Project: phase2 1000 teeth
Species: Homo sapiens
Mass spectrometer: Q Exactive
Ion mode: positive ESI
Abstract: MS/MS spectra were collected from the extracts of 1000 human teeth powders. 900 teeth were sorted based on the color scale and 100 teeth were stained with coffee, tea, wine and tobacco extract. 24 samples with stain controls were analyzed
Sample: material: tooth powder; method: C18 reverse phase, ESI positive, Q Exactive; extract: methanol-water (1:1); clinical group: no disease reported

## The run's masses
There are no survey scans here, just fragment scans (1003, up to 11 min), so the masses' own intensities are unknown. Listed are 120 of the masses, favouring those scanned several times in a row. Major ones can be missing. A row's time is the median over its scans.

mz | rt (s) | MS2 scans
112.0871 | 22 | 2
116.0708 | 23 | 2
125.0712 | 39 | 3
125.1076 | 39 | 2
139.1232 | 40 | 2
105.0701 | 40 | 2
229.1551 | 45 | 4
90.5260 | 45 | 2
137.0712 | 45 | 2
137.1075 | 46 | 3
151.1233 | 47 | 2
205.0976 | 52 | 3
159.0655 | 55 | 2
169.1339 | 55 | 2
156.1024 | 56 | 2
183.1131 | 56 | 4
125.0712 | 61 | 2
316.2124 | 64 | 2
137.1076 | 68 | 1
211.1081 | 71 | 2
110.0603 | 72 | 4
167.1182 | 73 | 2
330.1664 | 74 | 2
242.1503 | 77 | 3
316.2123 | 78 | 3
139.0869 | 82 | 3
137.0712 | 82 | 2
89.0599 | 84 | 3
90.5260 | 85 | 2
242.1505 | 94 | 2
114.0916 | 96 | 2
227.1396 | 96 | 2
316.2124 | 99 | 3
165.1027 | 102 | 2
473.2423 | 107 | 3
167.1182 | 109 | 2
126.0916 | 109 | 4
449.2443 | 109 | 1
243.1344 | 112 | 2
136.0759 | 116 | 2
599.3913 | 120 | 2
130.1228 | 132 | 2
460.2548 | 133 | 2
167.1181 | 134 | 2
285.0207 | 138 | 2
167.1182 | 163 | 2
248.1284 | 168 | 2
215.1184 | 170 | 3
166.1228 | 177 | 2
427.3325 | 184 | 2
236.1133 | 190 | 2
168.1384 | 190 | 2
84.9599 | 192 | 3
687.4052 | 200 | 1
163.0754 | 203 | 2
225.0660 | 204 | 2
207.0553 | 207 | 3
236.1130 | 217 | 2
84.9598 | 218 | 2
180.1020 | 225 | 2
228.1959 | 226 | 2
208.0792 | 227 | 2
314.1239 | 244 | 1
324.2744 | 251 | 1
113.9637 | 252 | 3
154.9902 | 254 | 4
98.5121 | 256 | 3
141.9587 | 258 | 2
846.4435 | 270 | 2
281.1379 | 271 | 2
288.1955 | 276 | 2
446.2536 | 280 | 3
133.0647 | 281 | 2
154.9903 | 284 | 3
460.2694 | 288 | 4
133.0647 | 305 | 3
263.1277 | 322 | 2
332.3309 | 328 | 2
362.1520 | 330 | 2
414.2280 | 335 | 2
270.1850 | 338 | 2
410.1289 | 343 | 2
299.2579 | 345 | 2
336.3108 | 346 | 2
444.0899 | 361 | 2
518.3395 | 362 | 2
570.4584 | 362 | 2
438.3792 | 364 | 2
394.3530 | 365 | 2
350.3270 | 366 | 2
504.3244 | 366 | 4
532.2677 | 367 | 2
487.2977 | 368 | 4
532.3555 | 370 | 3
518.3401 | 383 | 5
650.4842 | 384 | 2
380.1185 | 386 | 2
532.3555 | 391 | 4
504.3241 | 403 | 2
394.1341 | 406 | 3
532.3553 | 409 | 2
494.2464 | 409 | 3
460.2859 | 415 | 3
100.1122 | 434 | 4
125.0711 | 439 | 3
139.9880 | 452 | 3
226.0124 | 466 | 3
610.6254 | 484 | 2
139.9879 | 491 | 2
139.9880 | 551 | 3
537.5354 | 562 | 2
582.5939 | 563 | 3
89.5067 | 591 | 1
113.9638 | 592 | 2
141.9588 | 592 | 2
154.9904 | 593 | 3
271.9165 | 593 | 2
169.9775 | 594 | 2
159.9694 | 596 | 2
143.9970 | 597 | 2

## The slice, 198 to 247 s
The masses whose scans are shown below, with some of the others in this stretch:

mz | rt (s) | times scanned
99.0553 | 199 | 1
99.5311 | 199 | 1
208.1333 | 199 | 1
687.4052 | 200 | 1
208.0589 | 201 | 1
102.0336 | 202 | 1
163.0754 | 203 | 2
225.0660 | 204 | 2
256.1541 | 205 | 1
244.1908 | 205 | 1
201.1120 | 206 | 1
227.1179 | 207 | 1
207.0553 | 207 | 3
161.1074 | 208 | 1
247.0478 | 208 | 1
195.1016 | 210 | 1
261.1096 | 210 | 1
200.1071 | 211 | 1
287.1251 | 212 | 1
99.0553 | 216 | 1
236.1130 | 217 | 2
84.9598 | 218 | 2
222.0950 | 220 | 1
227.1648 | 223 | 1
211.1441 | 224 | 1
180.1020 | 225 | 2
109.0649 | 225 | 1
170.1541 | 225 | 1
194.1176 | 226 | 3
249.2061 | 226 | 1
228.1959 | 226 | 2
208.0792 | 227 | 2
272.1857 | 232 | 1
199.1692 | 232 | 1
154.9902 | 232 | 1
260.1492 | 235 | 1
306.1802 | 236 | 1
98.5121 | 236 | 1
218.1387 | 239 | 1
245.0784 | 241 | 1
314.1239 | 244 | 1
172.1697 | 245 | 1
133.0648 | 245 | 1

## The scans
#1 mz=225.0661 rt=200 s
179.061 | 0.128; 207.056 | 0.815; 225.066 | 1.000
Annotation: [M+H]+ of C13H8N2O2, probably phenazine-1-carboxylic acid, O=C(O)c1cccc2nc3ccccc3nc12.
Fragment ions:
- m/z 179.061 C12H7N2+
- m/z 207.056 C13H7N2O+
- m/z 225.066 precursor
Candidates for C13H8N2O2 [M+H]+, with the chance of each:
- phenazine-1-carboxylic acid, O=C(O)c1cccc2nc3ccccc3nc12, p=0.90
- something else, p=0.10

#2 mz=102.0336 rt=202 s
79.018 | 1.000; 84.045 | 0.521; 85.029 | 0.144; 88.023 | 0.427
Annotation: No annotation.

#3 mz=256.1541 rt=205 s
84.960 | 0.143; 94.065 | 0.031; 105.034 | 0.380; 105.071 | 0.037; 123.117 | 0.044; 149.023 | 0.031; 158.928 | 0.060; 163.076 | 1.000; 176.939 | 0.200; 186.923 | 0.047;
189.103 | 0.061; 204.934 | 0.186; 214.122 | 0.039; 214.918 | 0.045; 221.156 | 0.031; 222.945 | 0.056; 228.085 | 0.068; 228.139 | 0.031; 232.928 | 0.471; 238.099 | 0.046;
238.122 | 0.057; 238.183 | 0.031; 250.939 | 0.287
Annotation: Ion C13H22NO4+, likely [M+NH4]+ of C13H18O4; structure open.
Fragment ions:
- m/z 105.034 C7H5O+
- m/z 123.117 C9H15+
- m/z 163.076 C10H11O2+
Candidates for C13H18O4 [M+NH4]+, with the chance of each:
- 1-(2-hydroxypropoxy)propan-2-yl benzoate, CC(O)COCC(C)OC(=O)c1ccccc1, p=0.04
- 2-(2-hydroxypropoxy)propyl benzoate, CC(O)COC(C)COC(=O)c1ccccc1, p=0.04
- 1-(1-hydroxypropan-2-yloxy)propan-2-yl benzoate, CC(CO)OCC(C)OC(=O)c1ccccc1, p=0.04
- something else, p=0.88

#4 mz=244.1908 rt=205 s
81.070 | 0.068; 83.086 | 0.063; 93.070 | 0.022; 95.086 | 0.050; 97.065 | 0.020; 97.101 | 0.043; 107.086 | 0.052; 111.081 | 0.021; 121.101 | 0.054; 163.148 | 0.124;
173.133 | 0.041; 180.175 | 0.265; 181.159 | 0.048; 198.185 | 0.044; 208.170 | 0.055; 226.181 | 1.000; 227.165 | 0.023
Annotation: Ion C13H26NO3+, likely [M+H]+ of C13H25NO3; structure open.
Fragment ions:
- m/z 81.070 C6H9+
- m/z 83.086 C6H11+
- m/z 95.086 C7H11+
- m/z 97.101 C7H13+
- m/z 107.086 C8H11+
- m/z 121.101 C9H13+
- m/z 163.148 C12H19+
- m/z 173.133 C13H17+
- m/z 180.175 C12H22N+
- m/z 181.159 C12H21O+
- m/z 198.185 C12H24NO+
- m/z 208.170 C13H22NO+
- m/z 226.181 C13H24NO2+
Candidates for C13H25NO3 [M+H]+, with the chance of each:
- 13-amino-13-oxotridecanoic acid, NC(=O)CCCCCCCCCCCC(=O)O (in silico), p=0.21
- something else, p=0.79

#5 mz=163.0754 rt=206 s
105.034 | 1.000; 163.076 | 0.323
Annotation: Ion C10H11O2+, likely [M+H]+ of C10H10O2; structure open.
Fragment ions:
- m/z 105.034 C7H5O+
- m/z 163.076 precursor
Candidates for C10H10O2 [M+H]+, with the chance of each:
- Allyl benzoate, C=CCOC(=O)c1ccccc1, p=0.35
- Benzoylacetone, CC(=O)CC(=O)c1ccccc1, p=0.15
- 1-hexa-1,3,5-triynoxybutan-2-ol, C#CC#CC#COCC(O)CC, p=0.14
- something else, p=0.36

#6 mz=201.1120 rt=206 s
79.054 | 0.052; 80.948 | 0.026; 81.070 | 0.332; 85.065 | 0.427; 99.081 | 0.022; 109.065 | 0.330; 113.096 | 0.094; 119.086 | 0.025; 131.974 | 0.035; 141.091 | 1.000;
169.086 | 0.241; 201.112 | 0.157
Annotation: Composition C10H17O4+; not identified further.
Fragment ions:
- m/z 79.054 C6H7+
- m/z 81.070 C6H9+
- m/z 85.065 C5H9O+
- m/z 109.065 C7H9O+
- m/z 113.096 C7H13O+
- m/z 141.091 C8H13O2+
- m/z 169.086 C9H13O3+
- m/z 201.112 precursor

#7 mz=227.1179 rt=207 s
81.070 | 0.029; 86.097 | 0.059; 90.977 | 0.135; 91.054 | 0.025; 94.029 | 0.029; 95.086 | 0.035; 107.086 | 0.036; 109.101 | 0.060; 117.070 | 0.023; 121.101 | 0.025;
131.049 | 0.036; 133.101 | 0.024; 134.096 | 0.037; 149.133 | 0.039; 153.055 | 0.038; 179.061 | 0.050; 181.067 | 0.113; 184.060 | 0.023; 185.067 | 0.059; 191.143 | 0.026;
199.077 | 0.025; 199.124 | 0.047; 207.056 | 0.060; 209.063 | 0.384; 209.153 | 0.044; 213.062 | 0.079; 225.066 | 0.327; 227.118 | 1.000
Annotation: Neutral losses: CO to 199.124. Small ions: 149.133 C11H17+, 134.096 C9H12N+, 133.101 C10H13+, 121.101 C9H13+, 117.070 C9H9+, 109.101 C8H13+, 107.086 C8H11+, 95.086 C7H11+, 94.029 C5H4NO+, 91.054 C7H7+, 86.097 C5H12N+, 81.070 C6H9+. Often a marker: 86.097 (leucine or isoleucine immonium); isomers are possible.

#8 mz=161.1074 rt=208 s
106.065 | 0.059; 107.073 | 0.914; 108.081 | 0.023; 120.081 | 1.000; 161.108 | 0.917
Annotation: Composition C10H13N2+; not identified further.
Fragment ions:
- m/z 106.065 C7H8N+
- m/z 107.073 C7H9N+•
- m/z 120.081 C8H10N+
- m/z 161.108 precursor

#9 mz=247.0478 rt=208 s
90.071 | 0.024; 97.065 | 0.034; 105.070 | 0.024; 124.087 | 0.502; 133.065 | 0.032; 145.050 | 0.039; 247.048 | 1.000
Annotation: Appears at about the same time as scan 1, and the two masses fit one molecule, C13H8N2O2, as [M+H]+ there and [M+Na]+ here. The ion is then C13H8N2NaO2+.

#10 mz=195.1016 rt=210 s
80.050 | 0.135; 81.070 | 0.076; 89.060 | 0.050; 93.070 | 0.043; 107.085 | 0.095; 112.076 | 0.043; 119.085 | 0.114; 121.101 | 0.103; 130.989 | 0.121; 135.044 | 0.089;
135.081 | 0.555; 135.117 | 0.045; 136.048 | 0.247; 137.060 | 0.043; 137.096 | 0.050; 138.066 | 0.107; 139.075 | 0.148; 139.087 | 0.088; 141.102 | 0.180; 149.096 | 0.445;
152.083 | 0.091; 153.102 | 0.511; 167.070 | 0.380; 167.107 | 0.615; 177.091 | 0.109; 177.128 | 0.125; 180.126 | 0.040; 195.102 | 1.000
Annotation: Ion C11H15O3+, likely [M+H]+ of C11H14O3; structure open.
Fragment ions:
- m/z 81.070 C6H9+
- m/z 93.070 C7H9+
- m/z 107.085 C8H11+
- m/z 119.085 C9H11+
- m/z 121.101 C9H13+
- m/z 135.044 C8H7O2+
- m/z 135.081 C9H11O+
- m/z 137.060 C8H9O2+
- m/z 137.096 C9H13O+
- m/z 139.075 C8H11O2+
- m/z 149.096 C10H13O+
- m/z 152.083 C9H12O2+•
- m/z 167.070 C9H11O3+
- m/z 167.107 C10H15O2+
- m/z 177.091 C11H13O2+
- m/z 195.102 precursor

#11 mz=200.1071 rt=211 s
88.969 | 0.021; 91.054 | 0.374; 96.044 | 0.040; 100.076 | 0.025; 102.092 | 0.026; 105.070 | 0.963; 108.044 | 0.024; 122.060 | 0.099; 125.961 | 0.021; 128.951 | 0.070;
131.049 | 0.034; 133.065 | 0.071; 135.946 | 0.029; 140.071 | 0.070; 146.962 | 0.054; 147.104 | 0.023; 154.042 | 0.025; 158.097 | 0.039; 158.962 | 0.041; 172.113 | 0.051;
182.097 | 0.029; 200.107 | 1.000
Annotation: Ion C13H14NO+, likely [M+H]+ of C13H13NO; structure open.
Fragment ions:
- m/z 91.054 C7H7+
- m/z 96.044 C5H6NO+
- m/z 105.070 C8H9+
- m/z 122.060 C7H8NO+
- m/z 133.065 C9H9O+
- m/z 158.097 C11H12N+
- m/z 172.113 C12H14N+
- m/z 200.107 precursor
Candidates for C13H13NO [M+H]+, with the chance of each:
- 3-phenyl-1-(1H-pyrrol-2-yl)propan-1-one, O=C(CCc1ccccc1)c1ccc[nH]1, p=0.33
- 3-Phenyl-1-(pyrrol-1-yl)propan-1-one, O=C(CCc1ccccc1)n1cccc1, p=0.04
- something else, p=0.63

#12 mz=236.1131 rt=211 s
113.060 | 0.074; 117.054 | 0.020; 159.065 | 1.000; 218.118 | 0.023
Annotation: triacetin, CC(=O)OCC(COC(C)=O)OC(C)=O; C9H14O6, [M+NH4]+. No standard was run.
Fragment ions:
- m/z 113.060 C6H9O2+
- m/z 159.065 C7H11O4+
Candidates for C9H14O6 [M+NH4]+, with the chance of each:
- triacetin, CC(=O)OCC(COC(C)=O)OC(C)=O, p=0.91
- something else, p=0.09

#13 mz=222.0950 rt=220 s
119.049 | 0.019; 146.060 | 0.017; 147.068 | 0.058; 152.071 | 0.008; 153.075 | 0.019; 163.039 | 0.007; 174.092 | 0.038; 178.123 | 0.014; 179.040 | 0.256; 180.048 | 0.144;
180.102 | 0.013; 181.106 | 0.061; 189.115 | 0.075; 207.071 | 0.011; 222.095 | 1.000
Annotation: Ion C12H16NOS+, likely [M+H]+ of C12H15NOS; structure open.
Fragment ions:
- m/z 119.049 C8H7O+
- m/z 146.060 C9H8NO+
- m/z 147.068 C9H9NO+•
- m/z 174.092 C11H12NO+
- m/z 178.123 C11H16NO+
- m/z 179.040 C9H9NOS+•
- m/z 180.048 C9H10NOS+
- m/z 189.115 C12H15NO+•
- m/z 222.095 precursor

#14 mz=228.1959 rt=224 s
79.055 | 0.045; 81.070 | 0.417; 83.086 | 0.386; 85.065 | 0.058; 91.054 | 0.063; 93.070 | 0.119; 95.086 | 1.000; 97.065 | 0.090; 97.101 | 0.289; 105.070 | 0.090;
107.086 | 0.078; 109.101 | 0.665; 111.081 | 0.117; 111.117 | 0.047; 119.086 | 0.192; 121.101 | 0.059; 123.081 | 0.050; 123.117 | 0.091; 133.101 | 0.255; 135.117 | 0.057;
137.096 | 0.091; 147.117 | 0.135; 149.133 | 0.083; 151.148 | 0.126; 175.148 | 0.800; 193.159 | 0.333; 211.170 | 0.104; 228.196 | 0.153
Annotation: Composition C13H26NO2+; not identified further.
Fragment ions:
- m/z 79.055 C6H7+
- m/z 81.070 C6H9+
- m/z 83.086 C6H11+
- m/z 85.065 C5H9O+
- m/z 91.054 C7H7+
- m/z 93.070 C7H9+
- m/z 95.086 C7H11+
- m/z 97.065 C6H9O+
- m/z 97.101 C7H13+
- m/z 105.070 C8H9+
- m/z 107.086 C8H11+
- m/z 109.101 C8H13+
- m/z 111.081 C7H11O+
- m/z 111.117 C8H15+
- m/z 119.086 C9H11+
- m/z 121.101 C9H13+
- m/z 123.081 C8H11O+
- m/z 123.117 C9H15+
- m/z 133.101 C10H13+
- m/z 135.117 C10H15+
- m/z 147.117 C11H15+
- m/z 149.133 C11H17+
- m/z 151.148 C11H19+
- m/z 175.148 C13H19+
- m/z 193.159 C13H21O+
- m/z 211.170 C13H23O2+
- m/z 228.196 precursor

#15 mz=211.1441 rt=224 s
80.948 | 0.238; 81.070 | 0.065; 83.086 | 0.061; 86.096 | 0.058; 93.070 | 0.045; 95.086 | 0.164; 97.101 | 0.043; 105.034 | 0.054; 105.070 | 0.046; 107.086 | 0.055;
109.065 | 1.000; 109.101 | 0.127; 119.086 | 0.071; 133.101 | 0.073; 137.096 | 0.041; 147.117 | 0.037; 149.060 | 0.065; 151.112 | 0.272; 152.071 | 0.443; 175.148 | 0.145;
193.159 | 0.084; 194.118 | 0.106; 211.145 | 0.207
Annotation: Composition C11H19N2O2+; not identified further.
Fragment ions:
- m/z 81.070 C6H9+
- m/z 83.086 C6H11+
- m/z 86.096 C5H12N+
- m/z 93.070 C7H9+
- m/z 95.086 C7H11+
- m/z 97.101 C7H13+
- m/z 105.034 C7H5O+
- m/z 105.070 C8H9+
- m/z 107.086 C8H11+
- m/z 109.065 C7H9O+
- m/z 109.101 C8H13+
- m/z 119.086 C9H11+
- m/z 133.101 C10H13+
- m/z 137.096 C9H13O+
- m/z 151.112 C10H15O+
- m/z 152.071 C8H10NO2+
- m/z 194.118 C11H16NO2+
- m/z 211.145 precursor

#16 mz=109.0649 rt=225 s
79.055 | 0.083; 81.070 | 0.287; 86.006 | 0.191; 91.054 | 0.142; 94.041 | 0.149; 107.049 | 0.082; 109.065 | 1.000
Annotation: Ion C7H9O+, likely [M+H]+ of C7H8O; structure open.
Fragment ions:
- m/z 79.055 C6H7+
- m/z 81.070 C6H9+
- m/z 91.054 C7H7+
- m/z 94.041 C6H6O+•
- m/z 109.065 precursor
Candidates for C7H8O [M+H]+, with the chance of each:
- O-Cresol, Cc1ccccc1O, p=0.11
- p-cresol, Cc1ccc(O)cc1, p=0.06
- Cc1cccc(O)c1, p=0.04
- something else, p=0.79

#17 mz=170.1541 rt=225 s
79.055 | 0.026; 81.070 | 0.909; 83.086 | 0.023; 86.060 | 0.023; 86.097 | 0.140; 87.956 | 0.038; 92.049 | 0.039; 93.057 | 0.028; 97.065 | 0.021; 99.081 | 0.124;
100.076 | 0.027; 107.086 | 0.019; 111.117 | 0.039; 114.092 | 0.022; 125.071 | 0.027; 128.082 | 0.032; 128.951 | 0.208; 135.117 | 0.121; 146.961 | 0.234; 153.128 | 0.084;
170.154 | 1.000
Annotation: Composition C10H20NO+; not identified further.
Fragment ions:
- m/z 81.070 C6H9+
- m/z 86.097 C5H12N+
- m/z 99.081 C6H11O+
- m/z 111.117 C8H15+
- m/z 135.117 C10H15+
- m/z 153.128 C10H17O+
- m/z 170.154 precursor

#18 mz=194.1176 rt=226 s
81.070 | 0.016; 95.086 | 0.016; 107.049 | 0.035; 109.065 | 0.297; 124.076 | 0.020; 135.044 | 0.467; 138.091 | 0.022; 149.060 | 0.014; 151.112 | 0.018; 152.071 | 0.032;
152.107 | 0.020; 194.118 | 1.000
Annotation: Composition C11H16NO2+; not identified further.
Fragment ions:
- m/z 107.049 C7H7O+
- m/z 109.065 C7H9O+
- m/z 124.076 C7H10NO+
- m/z 135.044 C8H7O2+
- m/z 138.091 C8H12NO+
- m/z 152.071 C8H10NO2+
- m/z 152.107 C9H14NO+
- m/z 194.118 precursor

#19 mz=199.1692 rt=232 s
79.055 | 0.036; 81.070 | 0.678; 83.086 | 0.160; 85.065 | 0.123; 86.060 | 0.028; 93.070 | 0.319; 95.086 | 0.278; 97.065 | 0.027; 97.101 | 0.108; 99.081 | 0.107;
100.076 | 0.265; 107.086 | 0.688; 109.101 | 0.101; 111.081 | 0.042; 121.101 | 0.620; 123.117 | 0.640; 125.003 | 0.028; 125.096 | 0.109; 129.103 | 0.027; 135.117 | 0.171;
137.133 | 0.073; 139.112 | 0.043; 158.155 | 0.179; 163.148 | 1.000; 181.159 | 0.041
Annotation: Composition C12H23O2+; not identified further.
Fragment ions:
- m/z 81.070 C6H9+
- m/z 83.086 C6H11+
- m/z 85.065 C5H9O+
- m/z 93.070 C7H9+
- m/z 95.086 C7H11+
- m/z 97.101 C7H13+
- m/z 99.081 C6H11O+
- m/z 107.086 C8H11+
- m/z 109.101 C8H13+
- m/z 111.081 C7H11O+
- m/z 121.101 C9H13+
- m/z 123.117 C9H15+
- m/z 125.096 C8H13O+
- m/z 135.117 C10H15+
- m/z 137.133 C10H17+
- m/z 139.112 C9H15O+
- m/z 163.148 C12H19+
- m/z 181.159 C12H21O+

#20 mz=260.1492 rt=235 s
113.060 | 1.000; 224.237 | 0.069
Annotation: Composition C12H22NO5+; not identified further.
Fragment ions:
- m/z 113.060 C6H9O2+

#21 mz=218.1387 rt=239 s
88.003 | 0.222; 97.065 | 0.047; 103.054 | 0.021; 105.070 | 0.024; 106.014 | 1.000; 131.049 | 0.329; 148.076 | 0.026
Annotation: Composition C10H20NO4+; not identified further.
Fragment ions:
- m/z 88.003 C2H2NO3+
- m/z 97.065 C6H9O+
- m/z 106.014 C2H4NO4+

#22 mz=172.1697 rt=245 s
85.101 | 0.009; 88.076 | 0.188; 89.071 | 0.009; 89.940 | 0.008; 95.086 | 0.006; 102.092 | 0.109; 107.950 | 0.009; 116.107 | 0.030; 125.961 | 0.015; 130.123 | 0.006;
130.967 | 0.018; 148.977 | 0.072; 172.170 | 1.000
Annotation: Ion C10H22NO+, likely [M+H]+ of C10H21NO; structure open.
Fragment ions:
- m/z 85.101 C6H13+
- m/z 88.076 C4H10NO+
- m/z 102.092 C5H12NO+
- m/z 116.107 C6H14NO+
- m/z 172.170 precursor
Candidates for C10H21NO [M+H]+, with the chance of each:
- Decanamide, CCCCCCCCCC(N)=O, p=0.12
- N,N-Dimethyloctanamide, CCCCCCCC(=O)N(C)C, p=0.07
- something else, p=0.81

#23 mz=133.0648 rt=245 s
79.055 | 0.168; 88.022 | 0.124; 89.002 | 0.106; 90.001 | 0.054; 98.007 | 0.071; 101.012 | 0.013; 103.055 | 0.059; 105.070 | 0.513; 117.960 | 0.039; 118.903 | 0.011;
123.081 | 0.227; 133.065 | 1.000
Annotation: Composition C9H9O+; not identified further. Class: Benzene and substituted derivatives.
Fragment ions:
- m/z 79.055 C6H7+
- m/z 103.055 C8H7+
- m/z 105.070 C8H9+
- m/z 133.065 precursor

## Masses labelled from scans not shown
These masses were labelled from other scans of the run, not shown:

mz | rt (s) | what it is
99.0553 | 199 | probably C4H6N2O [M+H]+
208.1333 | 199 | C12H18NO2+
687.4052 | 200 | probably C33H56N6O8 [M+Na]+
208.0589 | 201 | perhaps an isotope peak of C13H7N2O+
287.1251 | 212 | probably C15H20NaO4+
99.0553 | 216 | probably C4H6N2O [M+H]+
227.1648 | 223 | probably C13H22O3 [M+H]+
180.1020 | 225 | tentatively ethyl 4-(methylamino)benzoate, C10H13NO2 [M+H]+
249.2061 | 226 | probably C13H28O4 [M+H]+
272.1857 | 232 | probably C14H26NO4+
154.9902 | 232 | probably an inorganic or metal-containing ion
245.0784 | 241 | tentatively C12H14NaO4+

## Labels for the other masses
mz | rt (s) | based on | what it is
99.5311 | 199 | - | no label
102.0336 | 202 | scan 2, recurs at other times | no label (perhaps background, or a peak's tail)
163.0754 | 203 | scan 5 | probably C10H10O2 [M+H]+
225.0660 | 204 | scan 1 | likely phenazine-1-carboxylic acid, C13H8N2O2 [M+H]+
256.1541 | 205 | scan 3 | probably C13H18O4 [M+NH4]+
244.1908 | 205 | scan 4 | probably C13H25NO3 [M+H]+
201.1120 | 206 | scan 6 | C10H17O4+
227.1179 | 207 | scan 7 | no label
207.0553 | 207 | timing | probably [M+H-H2O]+ of the molecule that gives 225.0660 (likely phenazine-1-carboxylic acid)
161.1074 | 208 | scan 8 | C10H13N2+
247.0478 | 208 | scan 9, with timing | probably [M+Na]+ of the molecule that gives 225.0660 (likely phenazine-1-carboxylic acid)
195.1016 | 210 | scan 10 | probably C11H14O3 [M+H]+
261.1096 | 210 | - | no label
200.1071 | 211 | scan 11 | probably C13H13NO [M+H]+
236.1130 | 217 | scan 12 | triacetin, C9H14O6 [M+NH4]+
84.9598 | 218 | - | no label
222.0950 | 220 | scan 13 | probably C12H15NOS [M+H]+
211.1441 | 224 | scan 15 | C11H19N2O2+
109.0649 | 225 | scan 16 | probably C7H8O [M+H]+
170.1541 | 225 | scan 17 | C10H20NO+
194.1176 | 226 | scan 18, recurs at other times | C11H16NO2+ (perhaps background, or a peak's tail)
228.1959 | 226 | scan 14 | C13H26NO2+
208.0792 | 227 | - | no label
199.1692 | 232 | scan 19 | C12H23O2+
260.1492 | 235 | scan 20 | C12H22NO5+
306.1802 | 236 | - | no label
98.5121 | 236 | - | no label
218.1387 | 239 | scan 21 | C10H20NO4+
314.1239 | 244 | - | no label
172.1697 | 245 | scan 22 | probably C10H21NO [M+H]+
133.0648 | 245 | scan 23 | C9H9O+

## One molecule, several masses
- At 204 s, 3 masses probably come from one molecule, likely phenazine-1-carboxylic acid (C13H8N2O2): 225.0660 [M+H]+, 247.0478 [M+Na]+ and 207.0553 [M+H-H2O]+.